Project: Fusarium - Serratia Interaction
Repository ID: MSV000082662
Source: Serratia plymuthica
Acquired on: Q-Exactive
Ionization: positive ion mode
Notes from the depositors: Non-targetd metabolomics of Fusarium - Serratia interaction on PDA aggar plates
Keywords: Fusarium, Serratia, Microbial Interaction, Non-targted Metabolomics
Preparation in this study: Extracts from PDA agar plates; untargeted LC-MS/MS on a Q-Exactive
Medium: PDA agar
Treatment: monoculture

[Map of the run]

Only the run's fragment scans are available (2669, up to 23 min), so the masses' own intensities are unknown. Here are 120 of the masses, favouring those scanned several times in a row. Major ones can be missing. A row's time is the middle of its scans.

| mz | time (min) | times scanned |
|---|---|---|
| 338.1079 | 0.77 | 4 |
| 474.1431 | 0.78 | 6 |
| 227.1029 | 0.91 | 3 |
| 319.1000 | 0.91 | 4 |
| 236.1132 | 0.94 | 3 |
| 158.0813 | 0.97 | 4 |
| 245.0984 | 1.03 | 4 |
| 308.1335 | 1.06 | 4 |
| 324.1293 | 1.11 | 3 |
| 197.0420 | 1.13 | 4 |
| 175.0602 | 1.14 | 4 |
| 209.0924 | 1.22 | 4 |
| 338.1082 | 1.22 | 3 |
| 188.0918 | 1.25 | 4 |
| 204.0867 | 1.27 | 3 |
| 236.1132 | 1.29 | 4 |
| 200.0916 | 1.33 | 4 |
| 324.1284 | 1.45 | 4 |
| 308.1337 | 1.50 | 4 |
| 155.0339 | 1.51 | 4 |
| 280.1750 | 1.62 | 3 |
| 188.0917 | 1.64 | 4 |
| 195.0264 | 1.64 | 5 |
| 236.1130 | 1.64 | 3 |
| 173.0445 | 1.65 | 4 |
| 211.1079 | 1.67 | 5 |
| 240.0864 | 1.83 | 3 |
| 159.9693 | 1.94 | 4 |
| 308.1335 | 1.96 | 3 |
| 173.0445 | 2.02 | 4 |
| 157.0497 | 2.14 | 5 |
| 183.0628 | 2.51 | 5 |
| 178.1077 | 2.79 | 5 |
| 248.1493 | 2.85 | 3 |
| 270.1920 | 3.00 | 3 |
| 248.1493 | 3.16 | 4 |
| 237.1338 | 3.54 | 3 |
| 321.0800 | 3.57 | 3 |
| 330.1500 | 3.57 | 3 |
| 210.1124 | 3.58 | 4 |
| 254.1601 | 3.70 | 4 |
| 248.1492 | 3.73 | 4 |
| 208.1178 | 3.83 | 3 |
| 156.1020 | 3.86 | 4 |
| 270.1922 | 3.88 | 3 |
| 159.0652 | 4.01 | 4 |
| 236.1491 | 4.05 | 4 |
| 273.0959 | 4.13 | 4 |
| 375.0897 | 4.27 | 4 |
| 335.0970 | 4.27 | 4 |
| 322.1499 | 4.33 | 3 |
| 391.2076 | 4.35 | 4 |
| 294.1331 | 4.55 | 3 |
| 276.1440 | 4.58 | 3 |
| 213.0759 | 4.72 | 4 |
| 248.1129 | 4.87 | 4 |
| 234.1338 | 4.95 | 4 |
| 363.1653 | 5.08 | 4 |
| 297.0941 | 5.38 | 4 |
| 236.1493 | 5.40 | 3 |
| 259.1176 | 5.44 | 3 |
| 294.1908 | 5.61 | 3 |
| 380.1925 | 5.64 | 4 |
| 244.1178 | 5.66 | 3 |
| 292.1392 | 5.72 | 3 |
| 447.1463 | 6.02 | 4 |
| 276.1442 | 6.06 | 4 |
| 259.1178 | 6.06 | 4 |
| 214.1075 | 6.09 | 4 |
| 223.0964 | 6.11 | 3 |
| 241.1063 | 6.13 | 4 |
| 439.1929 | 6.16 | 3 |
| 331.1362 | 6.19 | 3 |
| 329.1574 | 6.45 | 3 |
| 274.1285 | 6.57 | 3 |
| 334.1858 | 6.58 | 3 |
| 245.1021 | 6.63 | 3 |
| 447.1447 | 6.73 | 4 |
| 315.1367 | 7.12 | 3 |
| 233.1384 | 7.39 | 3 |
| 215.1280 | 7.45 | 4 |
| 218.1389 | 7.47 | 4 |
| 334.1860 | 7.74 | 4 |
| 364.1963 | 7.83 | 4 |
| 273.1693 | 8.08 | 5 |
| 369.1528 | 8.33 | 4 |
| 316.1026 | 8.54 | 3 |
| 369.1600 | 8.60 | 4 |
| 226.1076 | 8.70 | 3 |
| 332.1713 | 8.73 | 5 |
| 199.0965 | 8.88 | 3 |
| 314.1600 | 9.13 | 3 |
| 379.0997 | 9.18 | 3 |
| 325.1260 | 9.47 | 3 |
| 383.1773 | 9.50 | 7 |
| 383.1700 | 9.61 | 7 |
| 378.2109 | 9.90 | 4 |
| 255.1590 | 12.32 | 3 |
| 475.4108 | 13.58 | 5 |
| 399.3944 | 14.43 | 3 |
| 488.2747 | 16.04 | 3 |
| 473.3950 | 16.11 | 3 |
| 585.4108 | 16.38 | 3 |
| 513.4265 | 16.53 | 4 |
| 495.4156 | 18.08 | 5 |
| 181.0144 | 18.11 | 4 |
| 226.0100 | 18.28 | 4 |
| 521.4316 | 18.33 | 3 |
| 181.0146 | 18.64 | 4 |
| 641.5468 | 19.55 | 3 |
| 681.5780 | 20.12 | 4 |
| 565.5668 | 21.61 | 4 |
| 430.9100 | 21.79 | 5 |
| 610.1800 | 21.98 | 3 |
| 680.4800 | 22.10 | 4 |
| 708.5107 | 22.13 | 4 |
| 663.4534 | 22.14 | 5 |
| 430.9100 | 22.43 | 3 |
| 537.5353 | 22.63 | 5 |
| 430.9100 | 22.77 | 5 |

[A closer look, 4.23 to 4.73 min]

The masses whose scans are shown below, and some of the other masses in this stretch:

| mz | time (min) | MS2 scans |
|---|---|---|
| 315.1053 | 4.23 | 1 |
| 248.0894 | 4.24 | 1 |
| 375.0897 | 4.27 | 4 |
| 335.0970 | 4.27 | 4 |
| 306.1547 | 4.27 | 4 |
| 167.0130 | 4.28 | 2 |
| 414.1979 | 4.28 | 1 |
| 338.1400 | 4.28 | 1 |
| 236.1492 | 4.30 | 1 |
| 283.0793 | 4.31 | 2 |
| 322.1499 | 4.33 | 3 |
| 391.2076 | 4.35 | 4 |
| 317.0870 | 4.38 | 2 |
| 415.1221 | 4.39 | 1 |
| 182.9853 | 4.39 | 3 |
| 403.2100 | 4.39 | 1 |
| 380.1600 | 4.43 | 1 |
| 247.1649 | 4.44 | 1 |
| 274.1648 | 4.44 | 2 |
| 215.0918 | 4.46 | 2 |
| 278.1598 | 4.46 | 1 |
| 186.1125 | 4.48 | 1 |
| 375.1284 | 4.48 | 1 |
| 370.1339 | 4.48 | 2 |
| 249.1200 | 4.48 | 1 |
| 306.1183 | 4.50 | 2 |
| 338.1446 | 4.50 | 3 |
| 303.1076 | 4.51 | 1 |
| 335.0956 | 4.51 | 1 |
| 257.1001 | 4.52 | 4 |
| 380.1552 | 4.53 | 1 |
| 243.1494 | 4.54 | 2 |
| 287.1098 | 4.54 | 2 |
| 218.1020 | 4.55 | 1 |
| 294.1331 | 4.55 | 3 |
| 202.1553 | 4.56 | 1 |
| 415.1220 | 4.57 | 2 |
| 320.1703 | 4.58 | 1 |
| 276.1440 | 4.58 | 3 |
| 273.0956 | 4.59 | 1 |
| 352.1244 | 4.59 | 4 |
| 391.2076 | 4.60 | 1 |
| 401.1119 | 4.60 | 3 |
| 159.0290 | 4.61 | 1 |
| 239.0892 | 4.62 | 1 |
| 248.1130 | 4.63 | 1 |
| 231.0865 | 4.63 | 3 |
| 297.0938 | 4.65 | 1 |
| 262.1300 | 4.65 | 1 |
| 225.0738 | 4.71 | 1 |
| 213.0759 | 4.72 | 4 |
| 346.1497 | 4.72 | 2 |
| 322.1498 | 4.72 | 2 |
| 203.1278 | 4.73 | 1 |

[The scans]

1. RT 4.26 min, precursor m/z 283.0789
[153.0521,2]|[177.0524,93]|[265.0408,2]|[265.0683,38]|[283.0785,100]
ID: Best ion formula, uncertain: C11H16NaO7+. (p = 0.85).
Peaks: 177.0524 C8H10NaO3+; 265.0683 C11H14NaO6+; 283.0785 C11H16NaO7+ (precursor)

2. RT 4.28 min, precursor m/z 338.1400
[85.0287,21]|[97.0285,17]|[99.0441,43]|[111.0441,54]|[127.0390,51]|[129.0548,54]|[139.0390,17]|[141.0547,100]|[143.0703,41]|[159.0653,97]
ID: Low-mass fragments fit 141.0547 C7H9O3+, 139.0390 C7H7O3+, 129.0548 C6H9O3+, 127.0390 C6H7O3+, 111.0441 C6H7O2+, 99.0441 C5H7O2+, 97.0285 C5H5O2+, 85.0287 C4H5O2+. Ranked ion formulas (unconfirmed): C20H20NO4+, score 0.34.

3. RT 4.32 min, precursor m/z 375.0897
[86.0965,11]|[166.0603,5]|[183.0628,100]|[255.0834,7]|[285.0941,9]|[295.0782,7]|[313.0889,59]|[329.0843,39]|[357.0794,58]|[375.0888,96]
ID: Losses from the precursor: H2O to 357.0794, CH2O2 to 329.0843. Low-mass fragments fit 86.0965 C5H12N+.

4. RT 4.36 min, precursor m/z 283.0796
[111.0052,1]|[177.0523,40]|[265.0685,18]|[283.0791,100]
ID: Best ion formula, uncertain: C11H16NaO7+. (p = 0.85).
Peaks: 177.0523 C8H10NaO3+; 265.0685 C11H14NaO6+; 283.0791 C11H16NaO7+ (precursor)

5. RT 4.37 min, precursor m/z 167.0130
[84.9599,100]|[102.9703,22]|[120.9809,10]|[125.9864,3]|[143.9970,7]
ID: Reads as inorganic or metal-containing ion. (p = 0.80)

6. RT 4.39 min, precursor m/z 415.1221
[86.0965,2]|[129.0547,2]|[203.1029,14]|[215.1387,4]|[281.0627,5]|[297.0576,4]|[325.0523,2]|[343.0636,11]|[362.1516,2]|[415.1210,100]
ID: Low-mass fragments fit 129.0547 C6H9O3+, 86.0965 C5H12N+. Often a marker: 86.0965 (leucine or isoleucine immonium); isomers are possible.

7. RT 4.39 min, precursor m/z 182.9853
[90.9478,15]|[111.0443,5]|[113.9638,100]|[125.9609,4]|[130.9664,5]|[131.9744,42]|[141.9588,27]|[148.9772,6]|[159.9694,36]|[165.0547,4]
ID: Reads as inorganic or metal-containing ion. (p = 0.80)

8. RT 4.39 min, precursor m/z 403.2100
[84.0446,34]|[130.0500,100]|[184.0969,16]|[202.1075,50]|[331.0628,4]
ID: Low-mass fragments fit 130.0500 C5H8NO3+, 84.0446 C4H6NO+. Often a marker: 84.0446 (glutamate or glutamine fragment); isomers are possible.

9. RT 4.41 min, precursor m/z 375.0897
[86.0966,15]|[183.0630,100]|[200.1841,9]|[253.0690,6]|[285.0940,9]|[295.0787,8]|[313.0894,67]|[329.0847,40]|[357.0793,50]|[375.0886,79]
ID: Losses from the precursor: H2O to 357.0793, CH2O2 to 329.0847. Low-mass fragments fit 86.0966 C5H12N+.

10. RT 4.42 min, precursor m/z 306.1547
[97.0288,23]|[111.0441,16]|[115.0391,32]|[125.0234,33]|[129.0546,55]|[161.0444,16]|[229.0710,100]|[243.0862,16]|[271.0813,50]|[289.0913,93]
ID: Best ion formula, uncertain: C13H24NO7+. (p = 0.65).
Peaks: 97.0288 C5H5O2+; 111.0441 C6H7O2+; 115.0391 C5H7O3+; 125.0234 C6H5O3+; 129.0546 C6H9O3+; 161.0444 C6H9O5+; 229.0710 C10H13O6+; 243.0862 C11H15O6+

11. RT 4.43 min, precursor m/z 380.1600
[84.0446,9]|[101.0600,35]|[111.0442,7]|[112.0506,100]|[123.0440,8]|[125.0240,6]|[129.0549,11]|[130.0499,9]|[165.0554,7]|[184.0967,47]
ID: Ranked ion formulas (unconfirmed): C21H22N3O4+, score 0.77. The first would be C21H21N3O4 as [M+H]+. Under C21H22N3O4+: fragment formulas: 184.0967 C9H14NO3+, 165.0554 C9H9O3+, 130.0499 C5H8NO3+, 129.0549 C6H9O3+, 125.0240 C6H5O3+, 123.0440 C7H7O2+, 112.0506 C4H6N3O+, 111.0442 C6H7O2+, 101.0600 C5H9O2+, 84.0446 C4H6NO+.

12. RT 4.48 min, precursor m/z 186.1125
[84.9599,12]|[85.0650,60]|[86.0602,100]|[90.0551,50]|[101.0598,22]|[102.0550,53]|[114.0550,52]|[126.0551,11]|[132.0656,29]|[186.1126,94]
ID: The ion is C9H16NO3+. (p = 1.00).
Peaks: 85.0650 C5H9O+; 86.0602 C4H8NO+; 90.0551 C3H8NO2+; 101.0598 C5H9O2+; 102.0550 C4H8NO2+; 114.0550 C5H8NO2+; 126.0551 C6H8NO2+; 132.0656 C5H10NO3+; 186.1126 C9H16NO3+ (precursor)

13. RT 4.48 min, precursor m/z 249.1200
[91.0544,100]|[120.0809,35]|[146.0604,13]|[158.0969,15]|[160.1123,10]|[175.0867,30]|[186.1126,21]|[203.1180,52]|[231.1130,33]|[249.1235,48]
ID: Low-mass fragments fit 120.0809 C8H10N+, 91.0544 C7H7+. Often a marker: 120.0809 (phenylalanine immonium), 91.0544 (benzyl or tropylium); isomers are possible.

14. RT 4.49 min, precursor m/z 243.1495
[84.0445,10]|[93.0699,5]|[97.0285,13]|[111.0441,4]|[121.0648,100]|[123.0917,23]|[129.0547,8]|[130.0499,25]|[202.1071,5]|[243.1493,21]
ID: The ion is C15H19N2O+. (p = 0.99).
Peaks: 84.0445 C4H6NO+; 93.0699 C7H9+; 121.0648 C8H9O+; 123.0917 C7H11N2+; 243.1493 C15H19N2O+ (precursor)

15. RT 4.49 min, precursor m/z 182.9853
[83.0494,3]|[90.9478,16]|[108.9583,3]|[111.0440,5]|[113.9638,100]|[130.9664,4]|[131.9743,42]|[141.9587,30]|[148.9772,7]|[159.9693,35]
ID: Reads as inorganic or metal-containing ion. (p = 0.80)

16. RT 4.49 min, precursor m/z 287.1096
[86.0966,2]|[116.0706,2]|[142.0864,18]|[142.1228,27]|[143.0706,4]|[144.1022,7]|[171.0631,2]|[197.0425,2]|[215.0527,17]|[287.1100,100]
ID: Low-mass fragments fit 143.0706 C7H11O3+, 142.0864 C7H12NO2+, 116.0706 C5H10NO2+, 86.0966 C5H12N+.

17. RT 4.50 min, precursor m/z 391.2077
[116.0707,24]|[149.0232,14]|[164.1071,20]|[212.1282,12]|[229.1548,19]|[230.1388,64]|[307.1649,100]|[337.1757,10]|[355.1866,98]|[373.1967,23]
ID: C17H31N2O8+; most likely C17H30N2O8 as [M+H]+. No structure assigned. (p = 0.99).
Peaks: 116.0707 C5H10NO2+; 149.0232 C8H5O3+; 164.1071 C10H14NO+; 212.1282 C11H18NO3+; 229.1548 C11H21N2O3+; 230.1388 C11H20NO4+; 307.1649 C16H23N2O4+; 337.1757 C17H25N2O5+; 355.1866 C17H27N2O6+; 373.1967 C17H29N2O7+
Possible structures for C17H30N2O8 [M+H]+ (probability): CC(C)CC(NCC(=O)C(O)C(O)C(O)CO)C(=O)N1CCCC1C(=O)O (in silico) 0.15; other 0.85

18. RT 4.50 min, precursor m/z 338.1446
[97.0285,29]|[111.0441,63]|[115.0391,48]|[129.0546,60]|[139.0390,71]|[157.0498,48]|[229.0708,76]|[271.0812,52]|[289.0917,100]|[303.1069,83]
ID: C13H24NO9+; most likely C13H20O9 as [M+NH4]+. No structure assigned. (p = 0.99).
Peaks: 97.0285 C5H5O2+; 111.0441 C6H7O2+; 115.0391 C5H7O3+; 129.0546 C6H9O3+; 139.0390 C7H7O3+; 157.0498 C7H9O4+; 229.0708 C10H13O6+; 271.0812 C12H15O7+; 289.0917 C12H17O8+; 303.1069 C13H19O8+

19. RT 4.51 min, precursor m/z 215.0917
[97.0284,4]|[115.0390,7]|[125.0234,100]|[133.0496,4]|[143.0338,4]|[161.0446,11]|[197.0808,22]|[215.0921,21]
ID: Best ion formula, uncertain: C10H15O5+. (p = 0.72).
Peaks: 97.0284 C5H5O2+; 115.0390 C5H7O3+; 125.0234 C6H5O3+; 143.0338 C6H7O4+; 161.0446 C6H9O5+; 197.0808 C10H13O4+; 215.0921 C10H15O5+ (precursor)

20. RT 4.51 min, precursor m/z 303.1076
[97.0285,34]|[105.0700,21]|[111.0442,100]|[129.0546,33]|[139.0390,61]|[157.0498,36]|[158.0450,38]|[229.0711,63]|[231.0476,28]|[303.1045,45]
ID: Appears at about the same time as scan 18, and together they fit one molecule, C13H20O9, as [M+NH4]+ there and [M+H-H2O]+ here. From this scan alone: Losses from the precursor: C6H10O4 to 157.0498. Low-mass fragments fit 139.0390 C7H7O3+, 129.0546 C6H9O3+, 111.0442 C6H7O2+, 105.0700 C8H9+, 97.0285 C5H5O2+.

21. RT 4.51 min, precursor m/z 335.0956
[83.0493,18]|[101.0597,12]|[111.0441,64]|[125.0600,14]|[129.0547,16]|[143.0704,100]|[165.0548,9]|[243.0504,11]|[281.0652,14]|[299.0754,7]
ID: Best ion formula, uncertain: C13H19O10+. (p = 0.79).
Peaks: 83.0493 C5H7O+; 101.0597 C5H9O2+; 111.0441 C6H7O2+; 125.0600 C7H9O2+; 129.0547 C6H9O3+; 143.0704 C7H11O3+; 165.0548 C9H9O3+; 243.0504 C10H11O7+; 281.0652 C13H13O7+; 299.0754 C13H15O8+

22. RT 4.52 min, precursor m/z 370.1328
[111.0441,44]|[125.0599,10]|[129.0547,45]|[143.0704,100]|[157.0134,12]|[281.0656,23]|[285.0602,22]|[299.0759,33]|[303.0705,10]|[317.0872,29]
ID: C13H24NO11+; most likely C13H20O11 as [M+NH4]+. No structure assigned. (p = 0.99).
Peaks: 111.0441 C6H7O2+; 125.0599 C7H9O2+; 129.0547 C6H9O3+; 143.0704 C7H11O3+; 157.0134 C6H5O5+; 281.0656 C13H13O7+; 285.0602 C12H13O8+; 299.0759 C13H15O8+; 303.0705 C12H15O9+; 317.0872 C13H17O9+

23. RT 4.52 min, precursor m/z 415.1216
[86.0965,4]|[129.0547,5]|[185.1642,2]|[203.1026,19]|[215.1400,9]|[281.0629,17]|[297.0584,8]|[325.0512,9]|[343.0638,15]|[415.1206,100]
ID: Low-mass fragments fit 129.0547 C6H9O3+, 86.0965 C5H12N+. Often a marker: 86.0965 (leucine or isoleucine immonium); isomers are possible.

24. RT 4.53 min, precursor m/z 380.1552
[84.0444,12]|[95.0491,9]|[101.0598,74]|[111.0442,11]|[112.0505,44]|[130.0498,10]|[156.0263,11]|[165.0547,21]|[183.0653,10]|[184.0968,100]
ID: Low-mass fragments fit 130.0498 C5H8NO3+, 112.0505 C4H6N3O+, 111.0442 C6H7O2+, 101.0598 C5H9O2+, 95.0491 C6H7O+, 84.0444 C4H6NO+.

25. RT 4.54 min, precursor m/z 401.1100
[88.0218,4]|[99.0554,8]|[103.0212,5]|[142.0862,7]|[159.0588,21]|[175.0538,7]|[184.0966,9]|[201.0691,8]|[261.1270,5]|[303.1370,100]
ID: Low-mass fragments fit 142.0862 C7H12NO2+, 99.0554 C4H7N2O+.

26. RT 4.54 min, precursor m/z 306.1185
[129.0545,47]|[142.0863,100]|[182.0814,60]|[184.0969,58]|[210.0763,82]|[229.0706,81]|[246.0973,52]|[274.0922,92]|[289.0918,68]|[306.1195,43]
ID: C12H20NO8+; most likely C12H19NO8 as [M+H]+. No structure assigned. (p = 0.94).
Peaks: 129.0545 C6H9O3+; 142.0863 C7H12NO2+; 182.0814 C9H12NO3+; 184.0969 C9H14NO3+; 210.0763 C10H12NO4+; 229.0706 C10H13O6+; 246.0973 C10H16NO6+; 274.0922 C11H16NO7+; 289.0918 C12H17O8+; 306.1195 C12H20NO8+ (precursor)

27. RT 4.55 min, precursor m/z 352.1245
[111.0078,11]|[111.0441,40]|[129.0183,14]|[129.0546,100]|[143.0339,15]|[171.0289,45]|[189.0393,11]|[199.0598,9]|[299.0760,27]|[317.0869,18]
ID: C13H22NO10+; most likely C13H18O10 as [M+NH4]+. No structure assigned. (p = 0.99).
Peaks: 111.0078 C5H3O3+; 111.0441 C6H7O2+; 129.0183 C5H5O4+; 129.0546 C6H9O3+; 143.0339 C6H7O4+; 171.0289 C7H7O5+; 189.0393 C7H9O6+; 199.0598 C9H11O5+; 299.0760 C13H15O8+; 317.0869 C13H17O9+

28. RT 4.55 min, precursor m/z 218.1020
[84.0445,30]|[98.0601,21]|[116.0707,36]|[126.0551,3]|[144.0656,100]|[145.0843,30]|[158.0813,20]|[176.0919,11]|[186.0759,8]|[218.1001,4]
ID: C9H16NO5+; most likely C9H15NO5 as [M+H]+. No structure assigned. (p = 0.92).
Peaks: 84.0445 C4H6NO+; 98.0601 C5H8NO+; 116.0707 C5H10NO2+; 144.0656 C6H10NO3+; 158.0813 C7H12NO3+; 176.0919 C7H14NO4+; 186.0759 C8H12NO4+; 218.1001 C9H16NO5+ (precursor)
Possible structures for C9H15NO5 [M+H]+ (probability): dimethyl (2S)-2-acetamidopentanedioate, COC(=O)CCC(NC(C)=O)C(=O)OC 0.17; 2-(propanoylamino)hexanedioic acid, CCC(=O)NC(CCCC(=O)O)C(=O)O (in silico) 0.05; other 0.78

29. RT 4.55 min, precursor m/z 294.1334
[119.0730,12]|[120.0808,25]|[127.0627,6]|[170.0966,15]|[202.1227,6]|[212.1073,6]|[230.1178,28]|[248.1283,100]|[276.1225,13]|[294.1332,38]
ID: C15H20NO5+; most likely C15H19NO5 as [M+H]+. No structure assigned. (p = 0.95). Class: Carboxylic acids and derivatives.
Peaks: 119.0730 C8H9N+•; 120.0808 C8H10N+; 170.0966 C12H12N+; 202.1227 C13H16NO+; 212.1073 C14H14NO+; 230.1178 C14H16NO2+; 248.1283 C14H18NO3+; 276.1225 C15H18NO4+; 294.1332 C15H20NO5+ (precursor)

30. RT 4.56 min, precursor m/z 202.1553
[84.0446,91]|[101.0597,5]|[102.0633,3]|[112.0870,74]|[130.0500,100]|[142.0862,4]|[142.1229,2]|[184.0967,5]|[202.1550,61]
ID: Best ion formula, uncertain: C9H20N3O2+. (p = 0.90).
Peaks: 84.0446 C4H6NO+; 101.0597 C5H9O2+; 112.0870 C5H10N3+; 202.1550 C9H20N3O2+ (precursor)

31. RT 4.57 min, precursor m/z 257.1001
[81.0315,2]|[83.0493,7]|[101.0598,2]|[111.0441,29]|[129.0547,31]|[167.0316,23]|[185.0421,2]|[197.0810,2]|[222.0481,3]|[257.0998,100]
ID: The ion is C10H18NaO6+. (p = 0.95).
Peaks: 81.0315 C3H6NaO+; 83.0493 C5H7O+; 101.0598 C5H9O2+; 111.0441 C6H7O2+; 129.0547 C6H9O3+; 167.0316 C6H8NaO4+; 185.0421 C6H10NaO5+; 197.0810 C10H13O4+; 257.0998 C10H18NaO6+ (precursor)

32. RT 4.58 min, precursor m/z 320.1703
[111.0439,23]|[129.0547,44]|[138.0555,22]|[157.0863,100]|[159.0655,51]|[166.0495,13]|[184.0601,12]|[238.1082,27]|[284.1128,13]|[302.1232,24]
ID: Low-mass fragments fit 157.0863 C8H13O3+, 138.0555 C7H8NO2+, 129.0547 C6H9O3+. Ranked ion formulas (unconfirmed): C14H26NO7+, score 0.49.

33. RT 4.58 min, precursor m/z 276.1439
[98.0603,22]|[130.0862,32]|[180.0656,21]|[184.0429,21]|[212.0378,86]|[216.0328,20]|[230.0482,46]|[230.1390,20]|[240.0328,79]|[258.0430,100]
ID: The ion is C12H22NO6+. A better scan would help confirm this. Much of the strong signal is not assigned to this ion.

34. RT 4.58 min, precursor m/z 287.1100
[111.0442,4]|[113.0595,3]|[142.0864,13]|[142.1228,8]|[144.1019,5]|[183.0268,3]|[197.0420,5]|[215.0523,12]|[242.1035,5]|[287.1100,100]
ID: Low-mass fragments fit 144.1019 C7H14NO2+, 142.0864 C7H12NO2+, 111.0442 C6H7O2+.

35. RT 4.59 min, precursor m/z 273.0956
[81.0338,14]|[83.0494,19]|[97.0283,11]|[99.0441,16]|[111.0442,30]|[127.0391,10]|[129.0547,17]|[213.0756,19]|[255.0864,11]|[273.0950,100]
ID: Ranked ion formulas (unconfirmed): C12H17O7+, score 0.84; C10H18NaO7+, score 0.09. The first would be C12H16O7 as [M+H]+. Under C12H17O7+: fragment formulas: 255.0864 C12H15O6+, 213.0756 C10H13O5+, 129.0547 C6H9O3+, 127.0391 C6H7O3+, 111.0442 C6H7O2+, 99.0441 C5H7O2+, 97.0283 C5H5O2+, 83.0494 C5H7O+, 81.0338 C5H5O+.

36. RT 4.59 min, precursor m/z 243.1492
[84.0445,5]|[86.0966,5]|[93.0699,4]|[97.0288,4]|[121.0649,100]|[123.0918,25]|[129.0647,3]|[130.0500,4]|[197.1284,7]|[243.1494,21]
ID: C15H19N2O+; most likely C15H18N2O as [M+H]+. No structure assigned. (p = 0.71).
Peaks: 84.0445 C4H6NO+; 86.0966 C5H12N+; 93.0699 C7H9+; 121.0649 C8H9O+; 123.0918 C7H11N2+; 243.1494 C15H19N2O+ (precursor)

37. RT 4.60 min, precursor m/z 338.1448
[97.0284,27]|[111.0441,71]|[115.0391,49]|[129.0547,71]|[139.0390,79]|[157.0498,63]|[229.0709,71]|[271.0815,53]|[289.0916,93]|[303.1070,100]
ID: C13H24NO9+; most likely C13H20O9 as [M+NH4]+. No structure assigned. (p = 0.99).
Peaks: 97.0284 C5H5O2+; 111.0441 C6H7O2+; 115.0391 C5H7O3+; 129.0547 C6H9O3+; 139.0390 C7H7O3+; 157.0498 C7H9O4+; 229.0709 C10H13O6+; 271.0815 C12H15O7+; 289.0916 C12H17O8+; 303.1070 C13H19O8+

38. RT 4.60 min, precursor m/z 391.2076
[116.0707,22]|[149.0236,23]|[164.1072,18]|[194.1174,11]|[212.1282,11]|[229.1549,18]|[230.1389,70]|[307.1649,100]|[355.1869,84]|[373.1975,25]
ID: C17H31N2O8+; most likely C17H30N2O8 as [M+H]+. No structure assigned. (p = 0.99). Class: Carboxylic acids and derivatives.
Peaks: 116.0707 C5H10NO2+; 149.0236 C8H5O3+; 164.1072 C10H14NO+; 194.1174 C11H16NO2+; 212.1282 C11H18NO3+; 229.1549 C11H21N2O3+; 230.1389 C11H20NO4+; 307.1649 C16H23N2O4+; 355.1869 C17H27N2O6+; 373.1975 C17H29N2O7+
Possible structures for C17H30N2O8 [M+H]+ (probability): CC(C)CC(NCC(=O)C(O)C(O)C(O)CO)C(=O)N1CCCC1C(=O)O (in silico) 0.15; other 0.85

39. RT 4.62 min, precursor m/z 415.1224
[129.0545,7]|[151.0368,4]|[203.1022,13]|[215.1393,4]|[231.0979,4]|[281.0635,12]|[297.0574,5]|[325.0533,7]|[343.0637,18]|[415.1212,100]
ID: No confident match or formula.

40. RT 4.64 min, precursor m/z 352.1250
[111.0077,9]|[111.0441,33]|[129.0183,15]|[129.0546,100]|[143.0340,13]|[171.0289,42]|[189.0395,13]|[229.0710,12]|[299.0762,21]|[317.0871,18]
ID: C13H22NO10+; most likely C13H18O10 as [M+NH4]+. No structure assigned. (p = 0.99).
Peaks: 111.0077 C5H3O3+; 111.0441 C6H7O2+; 129.0183 C5H5O4+; 129.0546 C6H9O3+; 143.0340 C6H7O4+; 171.0289 C7H7O5+; 189.0395 C7H9O6+; 229.0710 C10H13O6+; 299.0762 C13H15O8+; 317.0871 C13H17O9+

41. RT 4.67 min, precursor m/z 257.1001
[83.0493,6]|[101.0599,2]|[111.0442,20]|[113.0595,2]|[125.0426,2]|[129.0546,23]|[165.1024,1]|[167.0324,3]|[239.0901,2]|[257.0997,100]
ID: Possibly a dimer of the ion at 129.0546. Low-mass fragments fit 165.1024 C9H13N2O+, 129.0546 C6H9O3+, 101.0599 C5H9O2+, 83.0493 C5H7O+. Ranked ion formulas (unconfirmed): C10H18NaO6+, score 0.19.

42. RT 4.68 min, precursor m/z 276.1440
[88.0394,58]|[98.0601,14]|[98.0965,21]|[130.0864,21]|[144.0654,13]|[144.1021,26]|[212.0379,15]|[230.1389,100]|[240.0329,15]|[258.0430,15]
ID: C12H22NO6+; most likely C12H21NO6 as [M+H]+. No structure assigned. (p = 0.92). Class: Carboxylic acids and derivatives.
Peaks: 88.0394 C3H6NO2+; 98.0601 C5H8NO+; 98.0965 C6H12N+; 130.0864 C6H12NO2+; 144.0654 C6H10NO3+; 144.1021 C7H14NO2+; 230.1389 C11H20NO4+

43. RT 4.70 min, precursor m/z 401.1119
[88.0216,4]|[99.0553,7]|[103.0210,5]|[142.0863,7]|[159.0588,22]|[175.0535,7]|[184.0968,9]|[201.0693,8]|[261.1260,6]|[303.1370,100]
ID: Low-mass fragments fit 142.0863 C7H12NO2+, 99.0553 C4H7N2O+.

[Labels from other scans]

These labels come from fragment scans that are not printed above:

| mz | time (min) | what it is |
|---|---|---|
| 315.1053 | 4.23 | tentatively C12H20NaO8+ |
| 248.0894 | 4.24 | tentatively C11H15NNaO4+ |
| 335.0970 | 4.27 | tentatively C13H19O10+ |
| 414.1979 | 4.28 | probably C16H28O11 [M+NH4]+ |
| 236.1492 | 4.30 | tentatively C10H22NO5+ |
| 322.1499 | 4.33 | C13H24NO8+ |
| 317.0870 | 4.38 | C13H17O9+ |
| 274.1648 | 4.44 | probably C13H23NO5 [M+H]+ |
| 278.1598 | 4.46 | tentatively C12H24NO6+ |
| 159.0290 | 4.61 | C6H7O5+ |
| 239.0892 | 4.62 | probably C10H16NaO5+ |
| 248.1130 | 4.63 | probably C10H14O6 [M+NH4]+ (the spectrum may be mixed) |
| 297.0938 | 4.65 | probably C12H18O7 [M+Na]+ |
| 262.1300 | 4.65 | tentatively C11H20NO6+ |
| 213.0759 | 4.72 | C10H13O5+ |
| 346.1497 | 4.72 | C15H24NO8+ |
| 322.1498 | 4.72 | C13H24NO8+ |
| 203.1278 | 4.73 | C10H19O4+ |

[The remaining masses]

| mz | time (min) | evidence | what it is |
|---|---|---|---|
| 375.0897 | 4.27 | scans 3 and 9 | no label |
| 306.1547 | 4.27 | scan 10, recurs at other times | tentatively C13H24NO7+ (perhaps background, or a peak's tail) |
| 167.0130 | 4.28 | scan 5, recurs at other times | probably an inorganic or metal-containing ion (perhaps background, or a peak's tail) |
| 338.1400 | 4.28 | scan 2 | no label |
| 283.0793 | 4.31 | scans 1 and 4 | tentatively C11H16NaO7+ |
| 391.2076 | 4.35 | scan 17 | probably C17H30N2O8 [M+H]+ |
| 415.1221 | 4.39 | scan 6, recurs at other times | no label (perhaps background, or a peak's tail) |
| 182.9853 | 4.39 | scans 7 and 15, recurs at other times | probably an inorganic or metal-containing ion (perhaps background, or a peak's tail) |
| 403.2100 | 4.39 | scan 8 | no label |
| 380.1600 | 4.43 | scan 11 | no label |
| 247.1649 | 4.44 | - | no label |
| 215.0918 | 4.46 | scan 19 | tentatively C10H15O5+ |
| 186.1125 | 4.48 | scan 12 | C9H16NO3+ |
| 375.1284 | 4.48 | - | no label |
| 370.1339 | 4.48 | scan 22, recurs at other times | probably C13H20O11 [M+NH4]+ (perhaps background, or a peak's tail) |
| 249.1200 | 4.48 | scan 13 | no label |
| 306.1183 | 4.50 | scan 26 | probably C12H19NO8 [M+H]+ |
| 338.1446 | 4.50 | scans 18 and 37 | probably C13H20O9 [M+NH4]+ |
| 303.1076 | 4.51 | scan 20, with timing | probably [M+H-H2O]+ of the molecule that gives 338.1446 (C13H20O9) |
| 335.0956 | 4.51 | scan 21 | tentatively C13H19O10+ |
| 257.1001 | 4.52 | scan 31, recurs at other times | C10H18NaO6+ (perhaps background, or a peak's tail) |
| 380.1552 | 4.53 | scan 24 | no label |
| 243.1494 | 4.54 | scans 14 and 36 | probably C15H18N2O [M+H]+ |
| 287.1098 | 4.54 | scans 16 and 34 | no label |
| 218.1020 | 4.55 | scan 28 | probably C9H15NO5 [M+H]+ |
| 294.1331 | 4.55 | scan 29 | probably C15H19NO5 [M+H]+ |
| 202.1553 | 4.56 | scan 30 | tentatively C9H20N3O2+ |
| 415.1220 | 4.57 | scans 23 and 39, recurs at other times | no label (perhaps background, or a peak's tail) |
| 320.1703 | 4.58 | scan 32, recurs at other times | no label (perhaps background, or a peak's tail) |
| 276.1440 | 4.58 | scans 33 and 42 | probably C12H21NO6 [M+H]+ |
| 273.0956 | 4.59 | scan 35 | no label |
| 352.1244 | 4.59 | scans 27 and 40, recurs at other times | probably C13H18O10 [M+NH4]+ (perhaps background, or a peak's tail) |
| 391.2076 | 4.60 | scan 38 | probably C17H30N2O8 [M+H]+ |
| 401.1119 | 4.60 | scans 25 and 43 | no label |
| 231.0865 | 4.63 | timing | probably [M+H]+ of the molecule that gives 248.1130 (C10H14O6) |
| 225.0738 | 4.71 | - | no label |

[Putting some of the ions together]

- At 4.50 min, 2 masses probably come from one molecule, C13H20O9: 338.1446 [M+NH4]+ and 303.1076 [M+H-H2O]+.
- At 4.63 min, 2 masses probably come from one molecule, C10H14O6: 248.1130 [M+NH4]+ and 231.0865 [M+H]+.